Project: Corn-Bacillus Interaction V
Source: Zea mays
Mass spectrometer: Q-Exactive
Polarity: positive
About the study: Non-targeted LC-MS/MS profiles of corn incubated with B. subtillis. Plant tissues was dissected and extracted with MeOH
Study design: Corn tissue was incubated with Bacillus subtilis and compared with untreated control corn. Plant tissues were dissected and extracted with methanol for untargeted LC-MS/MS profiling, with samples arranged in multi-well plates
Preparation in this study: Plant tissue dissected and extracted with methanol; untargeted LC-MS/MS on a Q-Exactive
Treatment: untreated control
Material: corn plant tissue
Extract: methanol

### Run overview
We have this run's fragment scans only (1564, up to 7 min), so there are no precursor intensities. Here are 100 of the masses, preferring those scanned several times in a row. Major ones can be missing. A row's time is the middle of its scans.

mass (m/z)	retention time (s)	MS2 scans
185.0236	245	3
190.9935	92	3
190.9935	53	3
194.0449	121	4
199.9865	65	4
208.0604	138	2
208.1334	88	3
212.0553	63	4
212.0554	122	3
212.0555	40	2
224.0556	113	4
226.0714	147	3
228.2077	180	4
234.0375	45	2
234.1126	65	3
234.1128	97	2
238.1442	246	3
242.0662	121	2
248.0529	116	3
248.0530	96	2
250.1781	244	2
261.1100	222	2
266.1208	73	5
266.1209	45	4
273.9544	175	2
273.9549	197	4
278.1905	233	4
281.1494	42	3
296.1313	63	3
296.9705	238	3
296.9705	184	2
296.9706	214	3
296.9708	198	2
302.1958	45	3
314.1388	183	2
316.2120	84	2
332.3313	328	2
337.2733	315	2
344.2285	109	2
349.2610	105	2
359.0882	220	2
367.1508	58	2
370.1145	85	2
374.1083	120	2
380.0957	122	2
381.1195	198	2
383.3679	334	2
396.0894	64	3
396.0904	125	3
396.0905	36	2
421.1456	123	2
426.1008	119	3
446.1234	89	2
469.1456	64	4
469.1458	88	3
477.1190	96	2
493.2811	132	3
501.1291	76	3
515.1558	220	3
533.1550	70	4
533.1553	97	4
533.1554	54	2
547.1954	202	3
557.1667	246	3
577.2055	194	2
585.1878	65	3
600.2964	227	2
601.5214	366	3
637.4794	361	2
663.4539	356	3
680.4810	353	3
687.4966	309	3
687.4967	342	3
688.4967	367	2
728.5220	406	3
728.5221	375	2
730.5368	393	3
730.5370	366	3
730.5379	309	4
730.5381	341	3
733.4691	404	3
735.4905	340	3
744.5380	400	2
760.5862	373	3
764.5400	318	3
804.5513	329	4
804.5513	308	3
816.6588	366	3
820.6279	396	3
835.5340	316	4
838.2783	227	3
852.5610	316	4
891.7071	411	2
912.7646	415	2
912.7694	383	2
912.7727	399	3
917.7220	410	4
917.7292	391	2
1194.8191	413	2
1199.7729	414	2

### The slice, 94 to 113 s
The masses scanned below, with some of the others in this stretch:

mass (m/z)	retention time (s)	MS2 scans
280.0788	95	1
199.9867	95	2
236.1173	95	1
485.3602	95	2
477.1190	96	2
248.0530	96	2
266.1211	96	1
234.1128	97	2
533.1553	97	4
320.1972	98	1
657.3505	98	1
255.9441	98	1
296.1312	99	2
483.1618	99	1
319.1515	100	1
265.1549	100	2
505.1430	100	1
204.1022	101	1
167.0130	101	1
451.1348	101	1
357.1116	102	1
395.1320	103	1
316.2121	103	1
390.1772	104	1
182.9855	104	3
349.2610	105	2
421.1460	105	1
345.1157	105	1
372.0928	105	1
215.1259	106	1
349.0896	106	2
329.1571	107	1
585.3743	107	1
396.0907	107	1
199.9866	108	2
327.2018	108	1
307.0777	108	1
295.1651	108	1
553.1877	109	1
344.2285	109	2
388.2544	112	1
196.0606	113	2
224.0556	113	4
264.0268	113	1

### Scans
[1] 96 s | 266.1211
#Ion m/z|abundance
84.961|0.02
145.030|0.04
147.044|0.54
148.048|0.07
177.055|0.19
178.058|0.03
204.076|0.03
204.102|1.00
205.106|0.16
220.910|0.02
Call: Likely formula C14H20NO2S ([M]+, ion C14H20NO2S+). (p = 0.86).
Assigned peaks: 204.102 C12H14NO2+ (loss of C2H6S); 147.044 C9H7O2+
Chance of each structure for C14H20NO2S [M]+: C[S+](C)CCCNC(=O)C=Cc1ccc(O)cc1 (in silico): 0.24; not listed: 0.76

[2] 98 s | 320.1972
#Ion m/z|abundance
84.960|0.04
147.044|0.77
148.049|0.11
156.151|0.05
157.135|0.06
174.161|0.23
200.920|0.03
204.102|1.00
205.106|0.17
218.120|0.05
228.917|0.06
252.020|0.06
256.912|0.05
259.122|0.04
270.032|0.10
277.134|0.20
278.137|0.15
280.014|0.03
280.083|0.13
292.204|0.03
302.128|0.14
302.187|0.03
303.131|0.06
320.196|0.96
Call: Tentative composition C17H26N3O3+. This ion alone may not settle the call. (p = 0.54).
Assigned peaks: 320.196 C17H26N3O3+ (precursor); 204.102 C12H14NO2+; 174.161 C8H20N3O+; 147.044 C9H7O2+

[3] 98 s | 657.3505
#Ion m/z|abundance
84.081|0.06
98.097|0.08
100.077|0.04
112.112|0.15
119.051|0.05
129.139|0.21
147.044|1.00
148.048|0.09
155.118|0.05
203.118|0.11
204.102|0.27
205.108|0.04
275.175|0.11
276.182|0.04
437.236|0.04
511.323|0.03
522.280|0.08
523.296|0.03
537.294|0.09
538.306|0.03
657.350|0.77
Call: Tentative composition C34H49N4O9+. (p = 0.74).
Assigned peaks: 657.350 C34H49N4O9+ (precursor); 522.280 C26H40N3O8+; 275.175 C16H23N2O2+; 204.102 C12H14NO2+; 203.118 C12H15N2O+; 155.118 C8H15N2O+; 147.044 C9H7O2+; 129.139 C7H17N2+; 112.112 C7H14N+; 100.077 C5H10NO+; 98.097 C6H12N+; 84.081 C5H10N+
Chance of each structure for C34H48N4O9 [M+H]+: O=C1CC(c2ccc(O)cc2)NCCCNCCCCN(C(=O)C=Cc2ccc(OC3OC(CO)C(O)C(O)C3O)cc2)CCCN1 (in silico): 0.11; O=C1CC(c2ccc(OC3OC(CO)C(O)C(O)C3O)cc2)NCCCNCCCCN(C(=O)C=Cc2ccc(O)cc2)CCCN1 (in silico): 0.03; not listed: 0.86

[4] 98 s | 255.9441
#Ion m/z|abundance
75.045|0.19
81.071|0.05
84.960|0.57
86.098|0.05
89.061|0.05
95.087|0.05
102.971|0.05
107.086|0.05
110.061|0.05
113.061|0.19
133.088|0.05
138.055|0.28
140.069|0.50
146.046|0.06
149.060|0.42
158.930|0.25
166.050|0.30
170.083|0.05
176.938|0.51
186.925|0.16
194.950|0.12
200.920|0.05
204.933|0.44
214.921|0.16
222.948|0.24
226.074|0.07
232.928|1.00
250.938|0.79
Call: Likely inorganic or metal-containing ion. (p = 0.80)

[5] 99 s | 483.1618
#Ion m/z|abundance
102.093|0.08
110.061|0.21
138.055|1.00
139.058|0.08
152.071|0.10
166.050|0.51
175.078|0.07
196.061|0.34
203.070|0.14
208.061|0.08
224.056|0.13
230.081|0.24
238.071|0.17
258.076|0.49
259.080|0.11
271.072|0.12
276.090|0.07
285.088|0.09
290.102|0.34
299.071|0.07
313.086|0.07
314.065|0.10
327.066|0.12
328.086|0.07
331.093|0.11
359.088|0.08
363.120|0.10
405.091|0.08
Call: Tentative composition C21H27N2O11+. (p = 0.62).
Assigned peaks: 405.091 C18H17N2O9+; 363.120 C17H19N2O7+; 331.093 C16H15N2O6+; 327.066 C9H15N2O11+; 290.102 C15H16NO5+; 285.088 C15H13N2O4+; 271.072 C14H11N2O4+; 258.076 C14H12NO4+; 238.071 C11H12NO5+; 230.081 C13H12NO3+; 224.056 C10H10NO5+; 208.061 C10H10NO4+; 203.070 C12H11O3+; 196.061 C9H10NO4+; 166.050 C8H8NO3+; 152.071 C8H10NO2+; 138.055 C7H8NO2+

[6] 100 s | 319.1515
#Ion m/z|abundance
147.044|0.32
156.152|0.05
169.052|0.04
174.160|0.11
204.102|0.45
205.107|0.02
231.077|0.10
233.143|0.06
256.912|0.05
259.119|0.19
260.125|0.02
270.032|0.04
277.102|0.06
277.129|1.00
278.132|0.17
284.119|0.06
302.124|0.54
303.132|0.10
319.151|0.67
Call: Tentative composition C14H19N6O3+. (p = 0.77).
Assigned peaks: 319.151 C14H19N6O3+ (precursor); 303.132 C14H17N5O3+•; 302.124 C14H16N5O3+ (loss of NH3); 277.129 C13H17N4O3+ (loss of CH2N2); 259.119 C13H15N4O2+ (loss of CH4N2O); 231.077 C12H11N2O3+ (loss of C2H8N4); 147.044 C9H7O2+

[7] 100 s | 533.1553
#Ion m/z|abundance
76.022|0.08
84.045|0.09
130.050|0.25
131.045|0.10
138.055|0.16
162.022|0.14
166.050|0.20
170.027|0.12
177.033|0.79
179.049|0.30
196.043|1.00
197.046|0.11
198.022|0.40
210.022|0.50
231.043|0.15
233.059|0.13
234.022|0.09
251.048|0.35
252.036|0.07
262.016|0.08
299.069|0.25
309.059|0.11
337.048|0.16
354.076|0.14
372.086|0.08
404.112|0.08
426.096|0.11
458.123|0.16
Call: Likely formula C20H28N4O11S ([M+H]+, ion C20H29N4O11S+). (p = 0.81). Likely class: Carboxylic acids and derivatives.
Assigned peaks: 458.123 C18H24N3O9S+ (loss of C2H5NO2); 426.096 C17H20N3O8S+; 404.112 C15H22N3O8S+; 372.086 C14H18N3O7S+; 354.076 C14H16N3O6S+; 337.048 C14H13N2O6S+; 299.069 C12H15N2O5S+; 252.036 C7H10NO9+; 234.022 C11H8NO3S+; 210.022 C9H8NO3S+; 198.022 C8H8NO3S+; 196.043 C9H10NO2S+; 170.027 C7H8NO2S+; 166.050 C8H8NO3+; 162.022 C5H8NO3S+; 138.055 C7H8NO2+; 131.045 C4H7N2O3+; 130.050 C5H8NO3+; 84.045 C4H6NO+; 76.022 C2H6NS+

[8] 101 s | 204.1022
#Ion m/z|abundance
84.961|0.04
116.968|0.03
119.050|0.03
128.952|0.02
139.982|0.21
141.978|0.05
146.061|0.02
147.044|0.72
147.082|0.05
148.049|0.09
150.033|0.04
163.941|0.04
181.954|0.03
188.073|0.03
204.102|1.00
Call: Tentative composition C12H14NO2+. (p = 0.67).
Assigned peaks: 204.102 C12H14NO2+ (precursor); 147.044 C9H7O2+ (loss of C3H7N)

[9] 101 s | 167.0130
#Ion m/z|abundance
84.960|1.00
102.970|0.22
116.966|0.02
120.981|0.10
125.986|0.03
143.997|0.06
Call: Likely inorganic or metal-containing ion. (p = 0.80)

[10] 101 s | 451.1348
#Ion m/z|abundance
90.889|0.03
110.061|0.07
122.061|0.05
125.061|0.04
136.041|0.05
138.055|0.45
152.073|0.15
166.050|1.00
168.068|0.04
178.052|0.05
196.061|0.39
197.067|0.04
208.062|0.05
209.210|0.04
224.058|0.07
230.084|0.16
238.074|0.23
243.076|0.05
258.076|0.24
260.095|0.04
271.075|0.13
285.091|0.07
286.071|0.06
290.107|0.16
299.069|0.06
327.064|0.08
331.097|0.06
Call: Tentatively HDMBOA, COc1ccc2c(c1)OC(O)C(=O)N2OC (C10H11NO5, [2M+H]+). This ion alone may not settle the call. (p = 0.54).
Assigned peaks: 290.107 C18H14N2O2+•; 286.071 C15H12NO5+; 271.075 C19H11O2+; 258.076 C14H12NO4+; 243.076 C13H11N2O3+; 238.074 C14H10N2O2+•; 230.084 C16H10N2+•; 208.062 C10H10NO4+; 196.061 C9H10NO4+; 166.050 C8H8NO3+; 138.055 C7H8NO2+; 110.061 C6H8NO+

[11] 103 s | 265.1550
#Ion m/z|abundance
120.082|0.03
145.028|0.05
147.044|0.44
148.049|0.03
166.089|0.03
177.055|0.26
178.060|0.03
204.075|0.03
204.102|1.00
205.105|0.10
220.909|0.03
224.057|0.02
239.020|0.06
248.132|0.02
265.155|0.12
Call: Likely Feruloylputrescine, COc1cc(C=CC(=O)NCCCCN)ccc1O (C14H20N2O3, [M+H]+). (p = 0.79). Likely class: Cinnamic acids and derivatives.
Assigned peaks: 265.155 C14H21N2O3+ (precursor); 204.102 C12H14NO2+ (loss of C2H7NO); 177.055 C10H9O3+ feruloyl acylium; 147.044 C9H7O2+ coumaroyl acylium; 145.028 C9H5O2+
Chance of each structure for C14H20N2O3 [M+H]+: Feruloylputrescine, COc1cc(C=CC(=O)NCCCCN)ccc1O: 0.79; COc1ccc(C=CC(=O)NCCCCN)cc1O: 0.03; not listed: 0.18

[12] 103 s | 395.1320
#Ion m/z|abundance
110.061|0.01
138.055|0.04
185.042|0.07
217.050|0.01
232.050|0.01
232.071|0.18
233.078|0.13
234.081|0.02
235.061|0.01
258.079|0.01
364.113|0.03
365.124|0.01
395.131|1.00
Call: Level 2: Syringin | C17H24O9 | [M+Na]+ | COc1cc(C=CCO)cc(OC)c1OC1OC(CO)C(O)C(O)C1O No standard was run, so an isomer is possible. Class: Organic oxygen compounds / Organooxygen compounds.
Assigned peaks: 395.131 C17H24NaO9+ (precursor); 364.113 C16H21NaO8+•; 233.078 C11H14NaO4+; 232.071 C11H13NaO4+•; 217.050 C12H9O4+; 185.042 C6H10NaO5+

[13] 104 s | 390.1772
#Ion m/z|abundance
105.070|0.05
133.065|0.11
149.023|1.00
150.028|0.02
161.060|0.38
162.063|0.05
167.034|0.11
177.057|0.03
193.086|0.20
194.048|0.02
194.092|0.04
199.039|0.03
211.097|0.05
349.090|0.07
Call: Comes out with scan 12, and together they fit one molecule, C17H24O9, as [M+Na]+ there and [M+NH4]+ here. [M+NH4]+ of C17H24O9; a weak lead is Syringin, COc1cc(C=CCO)cc(OC)c1OC1OC(CO)C(O)C(O)C1O or something close to it. (p = 0.55).
Assigned peaks: 211.097 C11H15O4+; 193.086 C11H13O3+; 167.034 C8H7O4+; 161.060 C10H9O2+; 149.023 C8H5O3+; 133.065 C9H9O+; 105.070 C8H9+

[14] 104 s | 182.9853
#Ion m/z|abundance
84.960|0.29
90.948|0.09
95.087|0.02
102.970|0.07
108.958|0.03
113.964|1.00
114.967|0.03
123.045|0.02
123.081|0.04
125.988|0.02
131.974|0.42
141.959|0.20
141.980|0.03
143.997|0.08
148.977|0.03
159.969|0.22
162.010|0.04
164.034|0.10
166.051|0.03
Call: Likely inorganic or metal-containing ion. (p = 0.80)

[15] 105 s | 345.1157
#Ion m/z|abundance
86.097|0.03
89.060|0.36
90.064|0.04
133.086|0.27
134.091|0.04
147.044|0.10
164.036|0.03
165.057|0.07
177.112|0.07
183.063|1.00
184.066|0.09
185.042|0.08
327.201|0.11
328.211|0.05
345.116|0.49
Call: Likely formula C13H22O9 ([M+Na]+, ion C13H22NaO9+). (p = 0.86).
Assigned peaks: 345.116 C13H22NaO9+ (precursor); 185.042 C6H10NaO5+; 183.063 C7H12NaO4+; 177.112 C8H17O4+; 147.044 C9H7O2+; 133.086 C6H13O3+; 89.060 C4H9O2+

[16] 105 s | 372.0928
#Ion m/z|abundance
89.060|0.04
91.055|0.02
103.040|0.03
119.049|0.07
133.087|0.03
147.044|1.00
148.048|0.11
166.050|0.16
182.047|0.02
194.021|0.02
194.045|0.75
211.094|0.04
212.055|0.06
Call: Tentative composition C15H18NO10+. (p = 0.52).
Assigned peaks: 212.055 C9H10NO5+; 194.045 C9H8NO4+; 166.050 C8H8NO3+; 147.044 C9H7O2+; 119.049 C8H7O+

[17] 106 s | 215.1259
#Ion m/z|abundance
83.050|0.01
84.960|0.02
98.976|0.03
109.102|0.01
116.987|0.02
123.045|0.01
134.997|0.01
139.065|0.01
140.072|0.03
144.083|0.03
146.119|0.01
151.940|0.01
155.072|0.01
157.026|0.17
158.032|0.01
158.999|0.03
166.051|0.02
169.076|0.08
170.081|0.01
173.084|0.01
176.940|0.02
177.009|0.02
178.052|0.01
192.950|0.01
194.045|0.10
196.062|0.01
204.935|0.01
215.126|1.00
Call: Tentative composition C9H20NaO4+. This ion alone may not settle the call.

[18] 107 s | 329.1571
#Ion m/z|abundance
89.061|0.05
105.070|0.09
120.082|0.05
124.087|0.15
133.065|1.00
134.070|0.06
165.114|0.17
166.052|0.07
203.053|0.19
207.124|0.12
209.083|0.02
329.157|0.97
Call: Low-mass fragments fit 165.114 C8H13N4+, 124.087 C6H10N3+, 105.070 C8H9+. Tentative formulas, best first: C12H21N6O5+, score 0.20. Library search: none.

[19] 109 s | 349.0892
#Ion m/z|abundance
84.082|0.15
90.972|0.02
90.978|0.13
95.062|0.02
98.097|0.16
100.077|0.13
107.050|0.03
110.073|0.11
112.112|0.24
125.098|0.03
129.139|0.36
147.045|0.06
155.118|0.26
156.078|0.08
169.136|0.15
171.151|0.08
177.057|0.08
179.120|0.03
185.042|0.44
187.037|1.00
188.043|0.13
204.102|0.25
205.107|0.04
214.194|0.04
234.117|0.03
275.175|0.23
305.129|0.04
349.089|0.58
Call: Precursor loses C6H10O5 to 187.037. Low-mass fragments fit 155.118 C8H15N2O+, 129.139 C7H17N2+, 112.112 C7H14N+. Tentative formulas, best first: C13H21N2O5S2+, score 0.17. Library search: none.

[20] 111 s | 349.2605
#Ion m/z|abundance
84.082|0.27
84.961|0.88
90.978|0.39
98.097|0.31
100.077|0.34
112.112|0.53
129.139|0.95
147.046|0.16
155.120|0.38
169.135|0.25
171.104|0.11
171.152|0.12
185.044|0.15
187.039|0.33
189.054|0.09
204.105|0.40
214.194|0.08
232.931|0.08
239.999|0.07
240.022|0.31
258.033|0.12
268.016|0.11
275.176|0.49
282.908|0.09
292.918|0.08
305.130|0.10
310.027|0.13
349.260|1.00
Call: Low-mass fragments fit 129.139 C7H17N2+, 112.112 C7H14N+, 84.082 C5H10N+. Possible markers: 84.082 (lysine or pipecolate immonium). No confident formula. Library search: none.

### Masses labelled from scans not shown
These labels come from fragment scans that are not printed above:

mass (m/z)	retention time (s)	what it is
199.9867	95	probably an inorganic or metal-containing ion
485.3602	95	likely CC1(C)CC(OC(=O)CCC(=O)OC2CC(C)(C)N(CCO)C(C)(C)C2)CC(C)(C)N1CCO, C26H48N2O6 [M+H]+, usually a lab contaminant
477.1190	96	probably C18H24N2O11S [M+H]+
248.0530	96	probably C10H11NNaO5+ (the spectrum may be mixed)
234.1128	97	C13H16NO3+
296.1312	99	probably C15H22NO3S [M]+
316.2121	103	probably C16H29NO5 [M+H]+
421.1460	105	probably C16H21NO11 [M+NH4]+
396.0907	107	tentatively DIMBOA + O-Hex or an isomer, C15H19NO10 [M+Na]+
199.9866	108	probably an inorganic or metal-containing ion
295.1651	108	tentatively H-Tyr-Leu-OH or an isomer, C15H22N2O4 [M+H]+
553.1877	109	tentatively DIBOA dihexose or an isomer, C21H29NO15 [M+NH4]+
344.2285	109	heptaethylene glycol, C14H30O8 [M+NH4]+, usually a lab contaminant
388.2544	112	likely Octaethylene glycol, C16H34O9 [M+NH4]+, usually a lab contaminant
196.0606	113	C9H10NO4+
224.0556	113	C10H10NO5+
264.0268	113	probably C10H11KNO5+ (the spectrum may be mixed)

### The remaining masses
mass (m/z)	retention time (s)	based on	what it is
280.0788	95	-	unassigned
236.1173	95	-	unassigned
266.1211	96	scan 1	probably C14H20NO2S [M]+
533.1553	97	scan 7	probably C20H28N4O11S [M+H]+
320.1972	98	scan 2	tentatively C17H26N3O3+
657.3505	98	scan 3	tentatively C34H49N4O9+
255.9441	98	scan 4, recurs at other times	probably an inorganic or metal-containing ion (perhaps background, or a peak's tail)
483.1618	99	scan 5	tentatively C21H27N2O11+
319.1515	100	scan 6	tentatively C14H19N6O3+
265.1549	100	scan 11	likely Feruloylputrescine, C14H20N2O3 [M+H]+
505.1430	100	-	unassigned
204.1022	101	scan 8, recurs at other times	tentatively C12H14NO2+ (perhaps background, or a peak's tail)
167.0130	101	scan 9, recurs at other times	probably an inorganic or metal-containing ion (perhaps background, or a peak's tail)
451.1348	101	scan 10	tentatively HDMBOA, C10H11NO5 [2M+H]+
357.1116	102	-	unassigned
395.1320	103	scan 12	putatively Syringin or an isomer, C17H24O9 [M+Na]+
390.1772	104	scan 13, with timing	probably [M+NH4]+ of the molecule that gives 395.1320 (putatively Syringin or an isomer)
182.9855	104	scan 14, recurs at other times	probably an inorganic or metal-containing ion (perhaps background, or a peak's tail)
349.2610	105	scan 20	unassigned
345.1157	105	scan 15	probably C13H22O9 [M+Na]+
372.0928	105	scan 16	tentatively C15H18NO10+
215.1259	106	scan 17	tentatively C9H20NaO4+
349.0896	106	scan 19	unassigned
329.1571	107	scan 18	unassigned
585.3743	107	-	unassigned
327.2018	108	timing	probably [M+H]+ of the molecule that gives 344.2285 (heptaethylene glycol), usually a lab contaminant
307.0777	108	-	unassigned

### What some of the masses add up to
- At 103 s, 2 masses probably come from one molecule, putatively Syringin or an isomer (C17H24O9): 395.1320 [M+Na]+ and 390.1772 [M+NH4]+.
- At 109 s, 2 masses probably come from one molecule, heptaethylene glycol (C14H30O8), usually a lab contaminant: 344.2285 [M+NH4]+ and 327.2018 [M+H]+.